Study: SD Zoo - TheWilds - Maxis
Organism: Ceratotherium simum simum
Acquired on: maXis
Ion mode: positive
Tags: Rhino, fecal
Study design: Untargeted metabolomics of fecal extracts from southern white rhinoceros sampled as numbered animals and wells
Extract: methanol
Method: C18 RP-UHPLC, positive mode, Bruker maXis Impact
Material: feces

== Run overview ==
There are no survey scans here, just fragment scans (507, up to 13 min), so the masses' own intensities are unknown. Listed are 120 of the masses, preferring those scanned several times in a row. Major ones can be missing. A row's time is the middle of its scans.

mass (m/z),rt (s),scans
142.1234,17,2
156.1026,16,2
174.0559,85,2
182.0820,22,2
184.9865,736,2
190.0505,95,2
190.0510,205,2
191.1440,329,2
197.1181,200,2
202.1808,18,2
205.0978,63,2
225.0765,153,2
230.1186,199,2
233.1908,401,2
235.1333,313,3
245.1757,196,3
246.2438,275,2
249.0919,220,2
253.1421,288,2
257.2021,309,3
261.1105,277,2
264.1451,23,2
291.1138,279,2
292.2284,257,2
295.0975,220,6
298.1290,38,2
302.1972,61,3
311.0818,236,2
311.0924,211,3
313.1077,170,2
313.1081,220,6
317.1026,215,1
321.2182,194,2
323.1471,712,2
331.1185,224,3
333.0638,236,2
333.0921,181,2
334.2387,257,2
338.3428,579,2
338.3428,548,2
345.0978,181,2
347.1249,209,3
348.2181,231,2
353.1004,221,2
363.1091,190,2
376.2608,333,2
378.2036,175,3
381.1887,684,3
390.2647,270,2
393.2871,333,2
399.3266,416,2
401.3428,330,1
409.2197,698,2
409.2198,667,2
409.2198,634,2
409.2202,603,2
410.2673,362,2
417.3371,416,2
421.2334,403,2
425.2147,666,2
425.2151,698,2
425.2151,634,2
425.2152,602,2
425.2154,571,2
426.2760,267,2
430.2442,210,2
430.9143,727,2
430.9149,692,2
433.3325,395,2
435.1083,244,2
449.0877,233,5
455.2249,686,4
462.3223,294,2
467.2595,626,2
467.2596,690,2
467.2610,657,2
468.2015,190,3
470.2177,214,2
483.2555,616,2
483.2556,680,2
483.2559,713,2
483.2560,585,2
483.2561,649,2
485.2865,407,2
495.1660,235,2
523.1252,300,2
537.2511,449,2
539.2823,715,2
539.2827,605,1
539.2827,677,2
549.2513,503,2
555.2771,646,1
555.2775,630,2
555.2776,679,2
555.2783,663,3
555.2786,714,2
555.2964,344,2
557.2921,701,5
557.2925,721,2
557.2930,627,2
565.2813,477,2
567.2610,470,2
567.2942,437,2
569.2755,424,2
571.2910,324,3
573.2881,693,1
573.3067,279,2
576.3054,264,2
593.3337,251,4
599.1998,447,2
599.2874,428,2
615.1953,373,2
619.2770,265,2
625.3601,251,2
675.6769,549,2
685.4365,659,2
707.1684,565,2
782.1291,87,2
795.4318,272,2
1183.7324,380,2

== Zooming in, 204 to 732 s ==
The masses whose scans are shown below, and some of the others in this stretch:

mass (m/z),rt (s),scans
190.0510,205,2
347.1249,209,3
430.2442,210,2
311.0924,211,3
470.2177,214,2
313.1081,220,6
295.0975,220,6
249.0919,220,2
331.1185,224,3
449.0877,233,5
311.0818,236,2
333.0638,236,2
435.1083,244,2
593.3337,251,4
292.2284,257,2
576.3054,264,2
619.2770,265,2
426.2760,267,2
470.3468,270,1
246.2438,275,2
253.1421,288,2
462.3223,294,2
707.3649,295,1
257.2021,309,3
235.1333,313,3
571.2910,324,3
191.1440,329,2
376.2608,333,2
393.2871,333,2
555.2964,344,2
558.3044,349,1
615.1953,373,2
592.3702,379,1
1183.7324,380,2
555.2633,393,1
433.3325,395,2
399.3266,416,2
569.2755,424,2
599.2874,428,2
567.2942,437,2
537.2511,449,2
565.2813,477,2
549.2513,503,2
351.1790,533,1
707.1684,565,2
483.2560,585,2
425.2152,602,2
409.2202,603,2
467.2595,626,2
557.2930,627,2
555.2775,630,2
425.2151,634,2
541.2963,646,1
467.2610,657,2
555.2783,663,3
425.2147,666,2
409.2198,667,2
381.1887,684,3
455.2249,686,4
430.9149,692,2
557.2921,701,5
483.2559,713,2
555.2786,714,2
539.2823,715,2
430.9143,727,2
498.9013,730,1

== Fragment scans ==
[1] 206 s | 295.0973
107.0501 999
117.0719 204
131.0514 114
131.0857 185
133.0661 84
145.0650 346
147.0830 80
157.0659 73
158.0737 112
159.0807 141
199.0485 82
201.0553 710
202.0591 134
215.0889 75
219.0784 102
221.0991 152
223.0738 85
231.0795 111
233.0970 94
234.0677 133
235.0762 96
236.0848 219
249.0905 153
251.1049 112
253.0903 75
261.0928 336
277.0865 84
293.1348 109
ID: Ion formula C18H15O4+; adduct and structure open.
Annotated peaks: 107.0501: C7H7O+ (C11H8O3 lost) | 117.0719: C9H9+ (C9H6O4 lost) | 131.0514: C9H7O+ (C9H8O3 lost) | 131.0857: C10H11+ (C8H4O4 lost) | 133.0661: C9H9O+ (C9H6O3 lost) | 145.0650: C10H9O+ (C8H6O3 lost) | 147.0830: C10H11O+ (C8H4O3 lost) | 157.0659: C11H9O+ (C7H6O3 lost) | 159.0807: C11H11O+ (C7H4O3 lost) | 201.0553: C12H9O3+ (C6H6O lost) | 215.0889: C17H11+ (CH4O4 lost) | 221.0991: C16H13O+ (C2H2O3 lost) | 231.0795: C17H11O+ (CH2O2 + H2O lost) | 233.0970: C17H13O+ (CH2O3 lost) | 235.0762: C16H11O2+ (C2H4O2 lost) | 249.0905: C17H13O2+ (CH2O2 lost) | 253.0903: C16H13O3+ (C2H2O lost) | 277.0865: C18H13O3+ (H2O lost)

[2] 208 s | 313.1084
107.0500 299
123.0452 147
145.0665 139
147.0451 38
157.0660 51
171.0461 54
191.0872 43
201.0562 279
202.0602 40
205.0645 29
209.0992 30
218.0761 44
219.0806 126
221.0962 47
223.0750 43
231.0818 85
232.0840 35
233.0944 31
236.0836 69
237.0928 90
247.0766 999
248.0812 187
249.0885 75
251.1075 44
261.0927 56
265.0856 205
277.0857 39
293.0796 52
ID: Ion formula C18H17O5+; adduct and structure open.
Annotated peaks: 107.0500: C7H7O+ | 145.0665: C10H9O+ (C8H8O4 lost) | 157.0660: C11H9O+ (C7H8O4 lost) | 171.0461: C11H7O2+ (C7H10O3 lost) | 191.0872: C15H11+ (C3H6O5 lost) | 201.0562: C12H9O3+ (C6H8O2 lost) | 219.0806: C16H11O+ (C2H6O4 lost) | 221.0962: C16H13O+ (C2H4O4 lost) | 223.0750: C15H11O2+ (C3H6O3 lost) | 231.0818: C17H11O+ | 237.0928: C16H13O2+ (C2H4O3 lost) | 247.0766: C17H11O2+ | 251.1075: C17H15O2+ (CH2O3 lost) | 265.0856: C17H13O3+ (CH4O2 lost)

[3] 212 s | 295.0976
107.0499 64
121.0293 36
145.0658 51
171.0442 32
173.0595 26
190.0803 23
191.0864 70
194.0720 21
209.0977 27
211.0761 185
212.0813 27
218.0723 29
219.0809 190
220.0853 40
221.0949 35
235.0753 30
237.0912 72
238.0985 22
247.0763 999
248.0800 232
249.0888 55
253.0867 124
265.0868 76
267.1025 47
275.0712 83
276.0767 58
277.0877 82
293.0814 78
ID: Ion formula C18H15O4+; adduct and structure open.
Annotated peaks: 107.0499: C7H7O+ (C11H8O3 lost) | 145.0658: C10H9O+ (C8H6O3 lost) | 191.0864: C15H11+ (C3H4O4 lost) | 211.0761: C14H11O2+ (C4H4O2 lost) | 219.0809: C16H11O+ (C2H4O3 lost) | 237.0912: C16H13O2+ (C2H2O2 lost) | 247.0763: C17H11O2+ (CH4O2 lost) | 253.0867: C16H13O3+ (C2H2O lost) | 265.0868: C17H13O3+ (CH2O lost) | 267.1025: C17H15O3+ (CO lost) | 277.0877: C18H13O3+ (H2O lost)

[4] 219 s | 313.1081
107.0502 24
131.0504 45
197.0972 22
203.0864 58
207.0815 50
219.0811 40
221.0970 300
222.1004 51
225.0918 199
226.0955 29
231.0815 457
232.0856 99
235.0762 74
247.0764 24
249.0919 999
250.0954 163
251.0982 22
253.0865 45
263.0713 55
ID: Ion C18H17O5+, likely [M+H]+ of C18H16O5; structure open.
Annotated peaks: 131.0504: C9H7O+ (C9H10O4 lost) | 203.0864: C16H11+ (C2H6O5 lost) | 207.0815: C15H11O+ (C3H6O4 lost) | 221.0970: C16H13O+ (C2H4O4 lost) | 225.0918: C15H13O2+ (C3H4O3 lost) | 231.0815: C17H11O+ | 235.0762: C16H11O2+ (C2H6O3 lost) | 249.0919: C17H13O2+ (CH2O2 + H2O lost) | 253.0865: C16H13O3+ (C2H4O2 lost) | 263.0713: C17H11O3+

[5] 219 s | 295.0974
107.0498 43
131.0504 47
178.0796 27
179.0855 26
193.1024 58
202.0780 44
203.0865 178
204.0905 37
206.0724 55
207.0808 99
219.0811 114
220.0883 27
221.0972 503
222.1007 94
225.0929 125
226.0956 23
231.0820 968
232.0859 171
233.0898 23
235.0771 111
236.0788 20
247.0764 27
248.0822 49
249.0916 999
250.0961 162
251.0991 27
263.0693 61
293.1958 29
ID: Ion formula C18H15O4+; adduct and structure open.
Annotated peaks: 107.0498: C7H7O+ (C11H8O3 lost) | 131.0504: C9H7O+ (C9H8O3 lost) | 193.1024: C15H13+ (C3H2O4 lost) | 203.0865: C16H11+ (C2H4O4 lost) | 207.0808: C15H11O+ (C3H4O3 lost) | 219.0811: C16H11O+ (C2H4O3 lost) | 221.0972: C16H13O+ (C2H2O3 lost) | 225.0929: C15H13O2+ (C3H2O2 lost) | 231.0820: C17H11O+ (CH2O2 + H2O lost) | 235.0771: C16H11O2+ (C2H4O2 lost) | 249.0916: C17H13O2+ (CH2O2 lost) | 263.0693: C17H11O3+ (CH4O lost)

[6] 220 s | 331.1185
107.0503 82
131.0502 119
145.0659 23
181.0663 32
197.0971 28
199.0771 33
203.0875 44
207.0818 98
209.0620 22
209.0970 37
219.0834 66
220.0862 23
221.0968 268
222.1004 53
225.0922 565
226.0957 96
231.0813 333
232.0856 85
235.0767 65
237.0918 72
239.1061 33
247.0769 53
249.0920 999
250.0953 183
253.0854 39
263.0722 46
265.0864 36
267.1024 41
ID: Ion C18H19O6+, likely [M+H]+ of C18H18O6; structure open.
Annotated peaks: 107.0503: C7H7O+ | 131.0502: C9H7O+ | 203.0875: C16H11+ | 207.0818: C15H11O+ (C3H8O5 lost) | 219.0834: C16H11O+ | 221.0968: C16H13O+ (C2H6O5 lost) | 225.0922: C15H13O2+ (C3H6O4 lost) | 231.0813: C17H11O+ | 235.0767: C16H11O2+ | 237.0918: C16H13O2+ (C2H6O4 lost) | 247.0769: C17H11O2+ | 249.0920: C17H13O2+ | 263.0722: C17H11O3+ | 267.1024: C17H15O3+ (CH2O2 + H2O lost)

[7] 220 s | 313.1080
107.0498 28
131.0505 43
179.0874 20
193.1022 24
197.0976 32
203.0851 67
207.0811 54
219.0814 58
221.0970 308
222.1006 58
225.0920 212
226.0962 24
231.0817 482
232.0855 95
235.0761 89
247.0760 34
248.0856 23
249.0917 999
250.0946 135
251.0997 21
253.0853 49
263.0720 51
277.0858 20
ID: Comes out with scan 6, and together they fit one molecule, C18H18O6, as [M+H]+ there and [M+H-H2O]+ here. That would make the ion C18H17O5+.
Annotated peaks: 131.0505: C9H7O+ (C9H10O4 lost) | 203.0851: C16H11+ (C2H6O5 lost) | 207.0811: C15H11O+ (C3H6O4 lost) | 219.0814: C16H11O+ (C2H6O4 lost) | 221.0970: C16H13O+ (C2H4O4 lost) | 225.0920: C15H13O2+ (C3H4O3 lost) | 231.0817: C17H11O+ | 235.0761: C16H11O2+ (C2H6O3 lost) | 249.0917: C17H13O2+ (CH2O2 + H2O lost) | 253.0853: C16H13O3+ (C2H4O2 lost) | 263.0720: C17H11O3+

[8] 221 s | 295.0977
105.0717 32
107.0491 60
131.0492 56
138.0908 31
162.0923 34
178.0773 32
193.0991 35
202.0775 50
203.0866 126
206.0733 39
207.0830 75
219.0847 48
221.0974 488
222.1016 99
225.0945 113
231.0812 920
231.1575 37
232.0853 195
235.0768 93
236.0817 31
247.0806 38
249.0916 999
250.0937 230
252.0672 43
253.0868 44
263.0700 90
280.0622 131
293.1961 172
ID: Comes out with scan 6, and the two masses fit one molecule, C18H18O6, as [M+H]+ there and [M+H-2H2O]+ here. The ion is then C18H15O4+.
Annotated peaks: 107.0491: C7H7O+ (C11H8O3 lost) | 131.0492: C9H7O+ (C9H8O3 lost) | 203.0866: C16H11+ (C2H4O4 lost) | 207.0830: C15H11O+ (C3H4O3 lost) | 219.0847: C16H11O+ (C2H4O3 lost) | 221.0974: C16H13O+ (C2H2O3 lost) | 225.0945: C15H13O2+ (C3H2O2 lost) | 231.0812: C17H11O+ (CH2O2 + H2O lost) | 235.0768: C16H11O2+ (C2H4O2 lost) | 249.0916: C17H13O2+ (CH2O2 lost) | 253.0868: C16H13O3+ (C2H2O lost) | 263.0700: C17H11O3+ (CH4O lost)

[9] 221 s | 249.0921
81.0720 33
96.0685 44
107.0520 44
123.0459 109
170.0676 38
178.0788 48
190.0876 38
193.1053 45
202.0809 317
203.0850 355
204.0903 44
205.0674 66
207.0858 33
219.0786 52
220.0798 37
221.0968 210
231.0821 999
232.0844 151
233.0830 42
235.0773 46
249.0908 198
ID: Ion formula C17H13O2+; adduct and structure open.
Annotated peaks: 203.0850: C16H11+ (CH2O2 lost) | 205.0674: C15H9O+ (C2H4O lost) | 221.0968: C16H13O+ (CO lost) | 231.0821: C17H11O+ (H2O lost) | 235.0773: C16H11O2+ (CH2 lost) | 249.0908: precursor

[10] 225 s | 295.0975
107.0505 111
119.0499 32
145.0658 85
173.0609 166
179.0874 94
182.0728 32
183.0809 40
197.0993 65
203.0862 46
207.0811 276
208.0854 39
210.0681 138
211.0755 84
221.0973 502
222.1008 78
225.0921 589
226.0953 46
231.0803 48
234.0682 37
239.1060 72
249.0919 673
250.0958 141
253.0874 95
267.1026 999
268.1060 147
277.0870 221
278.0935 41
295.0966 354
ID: Appears at about the same time as scan 6, and the two masses fit one molecule, C18H18O6, as [M+H]+ there and [M+H-2H2O]+ here. That would make the ion C18H15O4+.
Annotated peaks: 107.0505: C7H7O+ (C11H8O3 lost) | 145.0658: C10H9O+ (C8H6O3 lost) | 173.0609: C11H9O2+ (C7H6O2 lost) | 179.0874: C14H11+ (C4H4O4 lost) | 183.0809: C13H11O+ (C5H4O3 lost) | 197.0993: C14H13O+ (C4H2O3 lost) | 203.0862: C16H11+ (C2H4O4 lost) | 207.0811: C15H11O+ (C3H4O3 lost) | 211.0755: C14H11O2+ (C4H4O2 lost) | 221.0973: C16H13O+ (C2H2O3 lost) | 225.0921: C15H13O2+ (C3H2O2 lost) | 231.0803: C17H11O+ (CH2O2 + H2O lost) | 239.1060: C16H15O2+ (C2O2 lost) | 249.0919: C17H13O2+ (CH2O2 lost) | 253.0874: C16H13O3+ (C2H2O lost) | 267.1026: C17H15O3+ (CO lost) | 277.0870: C18H13O3+ (H2O lost) | 295.0966: precursor

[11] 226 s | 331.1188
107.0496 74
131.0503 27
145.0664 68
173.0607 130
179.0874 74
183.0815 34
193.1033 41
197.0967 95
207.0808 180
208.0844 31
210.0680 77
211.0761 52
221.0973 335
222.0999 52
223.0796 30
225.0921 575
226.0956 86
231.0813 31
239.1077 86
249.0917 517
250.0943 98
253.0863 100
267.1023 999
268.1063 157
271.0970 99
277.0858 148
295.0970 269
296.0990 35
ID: Ion C18H19O6+, likely [M+H]+ of C18H18O6; structure open.
Annotated peaks: 107.0496: C7H7O+ | 145.0664: C10H9O+ (C8H10O5 lost) | 173.0607: C11H9O2+ (C7H10O4 lost) | 179.0874: C14H11+ (C4H8O6 lost) | 193.1033: C15H13+ (C3H6O6 lost) | 197.0967: C14H13O+ (C4H6O5 lost) | 207.0808: C15H11O+ (C3H8O5 lost) | 211.0761: C14H11O2+ (C4H8O4 lost) | 221.0973: C16H13O+ (C2H6O5 lost) | 225.0921: C15H13O2+ (C3H6O4 lost) | 239.1077: C16H15O2+ (C2H4O4 lost) | 249.0917: C17H13O2+ | 253.0863: C16H13O3+ (C2H6O3 lost) | 267.1023: C17H15O3+ (CH2O2 + H2O lost) | 271.0970: C16H15O4+ (C2H4O2 lost) | 277.0858: C18H13O3+ (3 H2O lost) | 295.0970: C18H15O4+ (2 H2O lost)

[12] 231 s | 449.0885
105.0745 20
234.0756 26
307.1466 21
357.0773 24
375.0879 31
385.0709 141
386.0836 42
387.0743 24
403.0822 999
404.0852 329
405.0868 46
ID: Ion C24H17O9+, likely [M+H]+ of C24H16O9; structure open.
Ranked candidates for C24H16O9 [M+H]+: 4% CC(C(=O)O)c1c(O)cc2c(c1C(=O)O)C1(OC(=O)c3ccccc31)c1ccc(O)cc1O2 | 4% 11-O-Demethyl-6-deoxypradinone I, Cc1cc2c(c(O)c1C(=O)O)-c1c(cc3c(c1O)C(=O)c1cc(O)cc(O)c1C3=O)CC2O | 4% CC(C(=O)O)c1ccc2c(c1C(=O)O)C(=O)OC21c2ccc(O)cc2Oc2cc(O)ccc21 | 88% none of these
Annotated peaks: 385.0709: C23H13O6+ (CH2O2 + H2O lost) | 403.0822: C23H15O7+ (CH2O2 lost)

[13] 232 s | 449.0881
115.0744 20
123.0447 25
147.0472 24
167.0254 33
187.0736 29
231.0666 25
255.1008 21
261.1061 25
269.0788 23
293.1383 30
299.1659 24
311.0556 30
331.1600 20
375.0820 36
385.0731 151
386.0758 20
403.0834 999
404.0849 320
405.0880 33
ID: Ion C24H17O9+, likely [M+H]+ of C24H16O9; structure open.
Ranked candidates for C24H16O9 [M+H]+: 4% CC(C(=O)O)c1c(O)cc2c(c1C(=O)O)C1(OC(=O)c3ccccc31)c1ccc(O)cc1O2 | 4% 11-O-Demethyl-6-deoxypradinone I, Cc1cc2c(c(O)c1C(=O)O)-c1c(cc3c(c1O)C(=O)c1cc(O)cc(O)c1C3=O)CC2O | 4% CC(C(=O)O)c1ccc2c(c1C(=O)O)C(=O)OC21c2ccc(O)cc2Oc2cc(O)ccc21 | 88% none of these
Annotated peaks: 385.0731: C23H13O6+ (CH2O2 + H2O lost) | 403.0834: C23H15O7+ (CH2O2 lost)

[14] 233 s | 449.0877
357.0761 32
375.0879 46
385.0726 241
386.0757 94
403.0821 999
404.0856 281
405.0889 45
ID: Ion C24H17O9+, likely [M+H]+ of C24H16O9; structure open.
Ranked candidates for C24H16O9 [M+H]+: 4% CC(C(=O)O)c1c(O)cc2c(c1C(=O)O)C1(OC(=O)c3ccccc31)c1ccc(O)cc1O2 | 4% 11-O-Demethyl-6-deoxypradinone I, Cc1cc2c(c(O)c1C(=O)O)-c1c(cc3c(c1O)C(=O)c1cc(O)cc(O)c1C3=O)CC2O | 4% CC(C(=O)O)c1ccc2c(c1C(=O)O)C(=O)OC21c2ccc(O)cc2Oc2cc(O)ccc21 | 88% none of these
Annotated peaks: 375.0879: C22H15O6+ (C2H2O3 lost) | 385.0726: C23H13O6+ (CH2O2 + H2O lost) | 403.0821: C23H15O7+ (CH2O2 lost)

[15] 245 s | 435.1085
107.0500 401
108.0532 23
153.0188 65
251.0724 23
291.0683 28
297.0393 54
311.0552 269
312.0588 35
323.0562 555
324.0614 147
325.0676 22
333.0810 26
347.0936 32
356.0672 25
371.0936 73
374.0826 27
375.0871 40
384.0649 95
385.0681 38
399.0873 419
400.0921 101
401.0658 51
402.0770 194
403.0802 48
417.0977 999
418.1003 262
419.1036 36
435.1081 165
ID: Ion C24H19O8+, likely [M+H]+ of C24H18O8; structure open.
Annotated peaks: 107.0500: C7H7O+ | 153.0188: C7H5O4+ | 297.0393: C16H9O6+ (C8H10O2 lost) | 311.0552: C17H11O6+ (C7H8O2 lost) | 323.0562: C18H11O6+ (C6H8O2 lost) | 371.0936: C23H15O5+ (CH2O2 + H2O lost) | 399.0873: C24H15O6+ (2 H2O lost) | 401.0658: C23H13O7+ | 417.0977: C24H17O7+ (H2O lost) | 435.1081: precursor

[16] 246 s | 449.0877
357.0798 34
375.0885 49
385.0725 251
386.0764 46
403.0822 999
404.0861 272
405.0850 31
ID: Ion C24H17O9+, likely [M+H]+ of C24H16O9; structure open.
Ranked candidates for C24H16O9 [M+H]+: 4% CC(C(=O)O)c1c(O)cc2c(c1C(=O)O)C1(OC(=O)c3ccccc31)c1ccc(O)cc1O2 | 4% 11-O-Demethyl-6-deoxypradinone I, Cc1cc2c(c(O)c1C(=O)O)-c1c(cc3c(c1O)C(=O)c1cc(O)cc(O)c1C3=O)CC2O | 4% CC(C(=O)O)c1ccc2c(c1C(=O)O)C(=O)OC21c2ccc(O)cc2Oc2cc(O)ccc21 | 88% none of these
Annotated peaks: 375.0885: C22H15O6+ (C2H2O3 lost) | 385.0725: C23H13O6+ (CH2O2 + H2O lost) | 403.0822: C23H15O7+ (CH2O2 lost)

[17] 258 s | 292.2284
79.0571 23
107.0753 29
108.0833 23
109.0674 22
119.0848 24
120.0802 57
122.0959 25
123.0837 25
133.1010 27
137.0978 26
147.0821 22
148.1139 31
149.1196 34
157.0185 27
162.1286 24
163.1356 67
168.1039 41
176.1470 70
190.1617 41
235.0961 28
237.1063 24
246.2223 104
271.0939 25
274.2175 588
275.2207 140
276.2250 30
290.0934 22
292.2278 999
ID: Ion C18H30NO2+, likely [M+H]+ of C18H29NO2; structure open.
Annotated peaks: 119.0848: C9H11+ (C9H19NO2 lost) | 120.0802: C8H10N+ (C10H20O2 lost) | 122.0959: C8H12N+ (C10H18O2 lost) | 133.1010: C10H13+ (C8H17NO2 lost) | 137.0978: C9H13O+ (C9H17NO lost) | 148.1139: C10H14N+ (C8H16O2 lost) | 162.1286: C11H16N+ (C7H14O2 lost) | 168.1039: C9H14NO2+ (C9H16 lost) | 190.1617: C13H20N+ (C5H10O2 lost) | 246.2223: C17H28N+ (CH2O2 lost) | 274.2175: C18H28NO+ (H2O lost) | 292.2278: precursor

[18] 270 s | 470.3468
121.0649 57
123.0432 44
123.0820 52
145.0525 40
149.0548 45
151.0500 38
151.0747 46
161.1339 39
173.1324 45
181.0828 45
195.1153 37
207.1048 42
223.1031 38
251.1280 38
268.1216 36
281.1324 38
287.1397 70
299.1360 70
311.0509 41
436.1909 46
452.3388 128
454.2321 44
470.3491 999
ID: Tentative composition C26H48NO6+. This scan alone may not settle the call.
Annotated peaks: 121.0649: C8H9O+ | 123.0820: C8H11O+ | 151.0747: C9H11O2+ | 161.1339: C12H17+ | 173.1324: C13H17+ | 207.1048: C12H15O3+ | 251.1280: C14H19O4+ | 452.3388: C26H46NO5+ (H2O lost) | 470.3491: precursor

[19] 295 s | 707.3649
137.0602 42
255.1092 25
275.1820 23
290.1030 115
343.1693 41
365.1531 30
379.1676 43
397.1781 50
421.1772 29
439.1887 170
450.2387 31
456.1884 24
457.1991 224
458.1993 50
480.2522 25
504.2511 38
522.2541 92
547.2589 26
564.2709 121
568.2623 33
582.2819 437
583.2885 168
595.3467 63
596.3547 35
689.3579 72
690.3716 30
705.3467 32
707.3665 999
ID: Mass differences fit H2O to 689.3579. Formula candidates: C38H51N4O9+ 0.12. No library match.

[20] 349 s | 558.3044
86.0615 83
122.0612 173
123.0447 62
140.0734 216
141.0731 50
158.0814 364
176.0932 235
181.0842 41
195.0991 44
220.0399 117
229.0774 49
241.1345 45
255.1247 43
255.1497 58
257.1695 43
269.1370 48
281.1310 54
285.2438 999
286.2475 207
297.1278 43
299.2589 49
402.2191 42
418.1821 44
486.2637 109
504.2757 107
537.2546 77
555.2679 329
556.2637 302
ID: Mass differences fit 3 H2O to 504.2757. Fragments with one fitting formula: 140.0734 C7H10NO2+, 86.0615 C4H8NO+. No formula scored well. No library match.

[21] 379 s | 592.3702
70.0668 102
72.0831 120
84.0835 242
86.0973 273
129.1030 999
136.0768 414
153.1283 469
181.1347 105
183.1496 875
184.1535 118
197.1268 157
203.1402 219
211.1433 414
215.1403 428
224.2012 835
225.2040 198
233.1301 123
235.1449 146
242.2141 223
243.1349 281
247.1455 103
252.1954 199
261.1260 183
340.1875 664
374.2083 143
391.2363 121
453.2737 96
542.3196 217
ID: Fragments with one fitting formula: 86.0973 C5H12N+, 72.0831 C4H10N+, 70.0668 C4H8N+. Often a marker: 86.0973 (leucine or isoleucine immonium); isomers are possible. No formula scored well. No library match.

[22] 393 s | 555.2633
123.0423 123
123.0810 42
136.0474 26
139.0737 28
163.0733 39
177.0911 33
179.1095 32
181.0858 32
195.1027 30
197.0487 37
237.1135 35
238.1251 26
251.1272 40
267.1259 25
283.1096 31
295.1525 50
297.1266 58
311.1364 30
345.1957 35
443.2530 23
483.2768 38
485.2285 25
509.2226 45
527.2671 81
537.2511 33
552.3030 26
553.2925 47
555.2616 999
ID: Mass differences fit H2O to 537.2511, CO to 527.2671, C2H6O to 509.2226. No formula scored well. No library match.

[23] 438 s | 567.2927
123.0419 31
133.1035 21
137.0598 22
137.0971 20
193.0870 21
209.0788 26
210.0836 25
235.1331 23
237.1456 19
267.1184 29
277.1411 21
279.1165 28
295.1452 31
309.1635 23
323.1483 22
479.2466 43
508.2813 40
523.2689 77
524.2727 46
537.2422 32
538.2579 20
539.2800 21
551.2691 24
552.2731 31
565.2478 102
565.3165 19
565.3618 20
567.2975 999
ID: No formula scored well. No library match.

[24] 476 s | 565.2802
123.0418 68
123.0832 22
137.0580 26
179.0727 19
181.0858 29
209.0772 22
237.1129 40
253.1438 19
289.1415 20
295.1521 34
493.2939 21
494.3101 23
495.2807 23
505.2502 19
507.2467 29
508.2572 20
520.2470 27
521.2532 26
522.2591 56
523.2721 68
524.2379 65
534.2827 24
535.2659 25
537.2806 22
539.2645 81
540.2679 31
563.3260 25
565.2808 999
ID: Mass differences fit C2H2O to 523.2721. Fragments with one fitting formula: 123.0832 C8H11O+. Formula candidates: C31H42NaO8+ 0.13. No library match.

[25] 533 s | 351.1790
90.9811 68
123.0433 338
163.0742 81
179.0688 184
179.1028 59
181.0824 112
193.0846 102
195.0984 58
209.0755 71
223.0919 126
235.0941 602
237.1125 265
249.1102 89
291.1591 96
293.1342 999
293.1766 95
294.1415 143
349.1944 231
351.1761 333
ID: Ion C17H28NaO6+, likely [M+Na]+ of C17H28O6; structure open.

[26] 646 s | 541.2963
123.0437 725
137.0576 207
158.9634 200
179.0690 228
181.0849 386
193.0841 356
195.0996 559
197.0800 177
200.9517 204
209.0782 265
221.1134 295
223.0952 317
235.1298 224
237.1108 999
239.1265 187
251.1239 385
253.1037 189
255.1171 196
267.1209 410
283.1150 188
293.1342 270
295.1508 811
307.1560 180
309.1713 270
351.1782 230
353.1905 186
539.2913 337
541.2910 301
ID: Formula candidates: C27H45N2O7S+ 0.18. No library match.

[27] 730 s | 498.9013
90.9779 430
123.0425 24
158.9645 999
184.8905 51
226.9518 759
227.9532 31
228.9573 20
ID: Reads as salt cluster ion.

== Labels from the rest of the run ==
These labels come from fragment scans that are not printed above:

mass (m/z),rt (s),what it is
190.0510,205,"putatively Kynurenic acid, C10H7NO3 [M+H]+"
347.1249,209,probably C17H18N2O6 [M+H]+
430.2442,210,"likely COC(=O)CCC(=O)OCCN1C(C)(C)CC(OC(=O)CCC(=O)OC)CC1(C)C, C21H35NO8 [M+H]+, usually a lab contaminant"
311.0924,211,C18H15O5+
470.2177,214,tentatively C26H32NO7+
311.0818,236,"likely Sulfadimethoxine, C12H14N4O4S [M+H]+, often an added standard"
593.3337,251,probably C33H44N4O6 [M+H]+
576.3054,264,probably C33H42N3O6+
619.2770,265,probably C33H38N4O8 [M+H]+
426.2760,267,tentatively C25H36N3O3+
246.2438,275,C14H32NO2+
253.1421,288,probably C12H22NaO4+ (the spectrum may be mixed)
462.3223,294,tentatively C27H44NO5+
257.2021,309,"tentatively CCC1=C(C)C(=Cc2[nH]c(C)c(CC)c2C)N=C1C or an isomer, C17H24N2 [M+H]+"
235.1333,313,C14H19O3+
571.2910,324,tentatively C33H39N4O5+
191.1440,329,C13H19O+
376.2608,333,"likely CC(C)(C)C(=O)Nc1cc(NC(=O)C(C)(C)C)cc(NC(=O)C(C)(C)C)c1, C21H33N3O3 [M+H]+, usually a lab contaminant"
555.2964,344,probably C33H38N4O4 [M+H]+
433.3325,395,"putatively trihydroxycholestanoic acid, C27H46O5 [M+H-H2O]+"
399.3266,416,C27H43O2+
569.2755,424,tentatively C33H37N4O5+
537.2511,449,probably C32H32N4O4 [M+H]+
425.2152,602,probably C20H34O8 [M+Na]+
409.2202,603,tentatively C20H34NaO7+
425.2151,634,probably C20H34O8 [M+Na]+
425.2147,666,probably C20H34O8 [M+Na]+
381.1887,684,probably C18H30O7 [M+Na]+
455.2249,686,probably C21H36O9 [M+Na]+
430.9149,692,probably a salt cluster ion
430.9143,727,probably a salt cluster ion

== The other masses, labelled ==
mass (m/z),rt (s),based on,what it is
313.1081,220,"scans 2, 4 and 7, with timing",probably [M+H-H2O]+ of the molecule that gives 331.1185 (C18H18O6)
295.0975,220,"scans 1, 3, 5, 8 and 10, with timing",probably [M+H-2H2O]+ of the molecule that gives 331.1185 (C18H18O6)
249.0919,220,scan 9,C17H13O2+
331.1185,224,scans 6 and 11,probably C18H18O6 [M+H]+
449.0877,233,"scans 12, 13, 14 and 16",probably C24H16O9 [M+H]+
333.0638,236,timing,"probably [M+Na]+ of the molecule that gives 311.0818 (likely Sulfadimethoxine), often an added standard"
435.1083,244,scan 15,probably C24H18O8 [M+H]+
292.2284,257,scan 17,probably C18H29NO2 [M+H]+
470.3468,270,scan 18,tentatively C26H48NO6+
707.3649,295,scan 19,unassigned
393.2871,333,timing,"probably [M+NH4]+ of the molecule that gives 376.2608 (C21H33N3O3), usually a lab contaminant"
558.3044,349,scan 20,unassigned
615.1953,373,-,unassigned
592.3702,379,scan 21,unassigned
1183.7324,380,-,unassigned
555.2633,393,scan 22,unassigned
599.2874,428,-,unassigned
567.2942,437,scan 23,unassigned
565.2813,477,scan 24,unassigned
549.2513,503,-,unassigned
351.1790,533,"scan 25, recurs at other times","probably C17H28O6 [M+Na]+ (perhaps background, or a peak's tail)"
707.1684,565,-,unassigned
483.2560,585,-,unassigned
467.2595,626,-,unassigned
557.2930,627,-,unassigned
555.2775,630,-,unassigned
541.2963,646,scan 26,unassigned
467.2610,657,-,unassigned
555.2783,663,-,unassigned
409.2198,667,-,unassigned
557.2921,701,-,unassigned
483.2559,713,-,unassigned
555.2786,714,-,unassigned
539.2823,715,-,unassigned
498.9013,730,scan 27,probably a salt cluster ion

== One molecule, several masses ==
- At 224 s, 3 masses probably come from one molecule, C18H18O6: 331.1185 [M+H]+, 313.1081 [M+H-H2O]+ and 295.0975 [M+H-2H2O]+.
- At 236 s, 2 masses probably come from one molecule, likely Sulfadimethoxine (C12H14N4O4S), often an added standard: 311.0818 [M+H]+ and 333.0638 [M+Na]+.
- At 333 s, 2 masses probably come from one molecule, likely CC(C)(C)C(=O)Nc1cc(NC(=O)C(C)(C)C)cc(NC(=O)C(C)(C)C)c1 (C21H33N3O3), usually a lab contaminant: 376.2608 [M+H]+ and 393.2871 [M+NH4]+.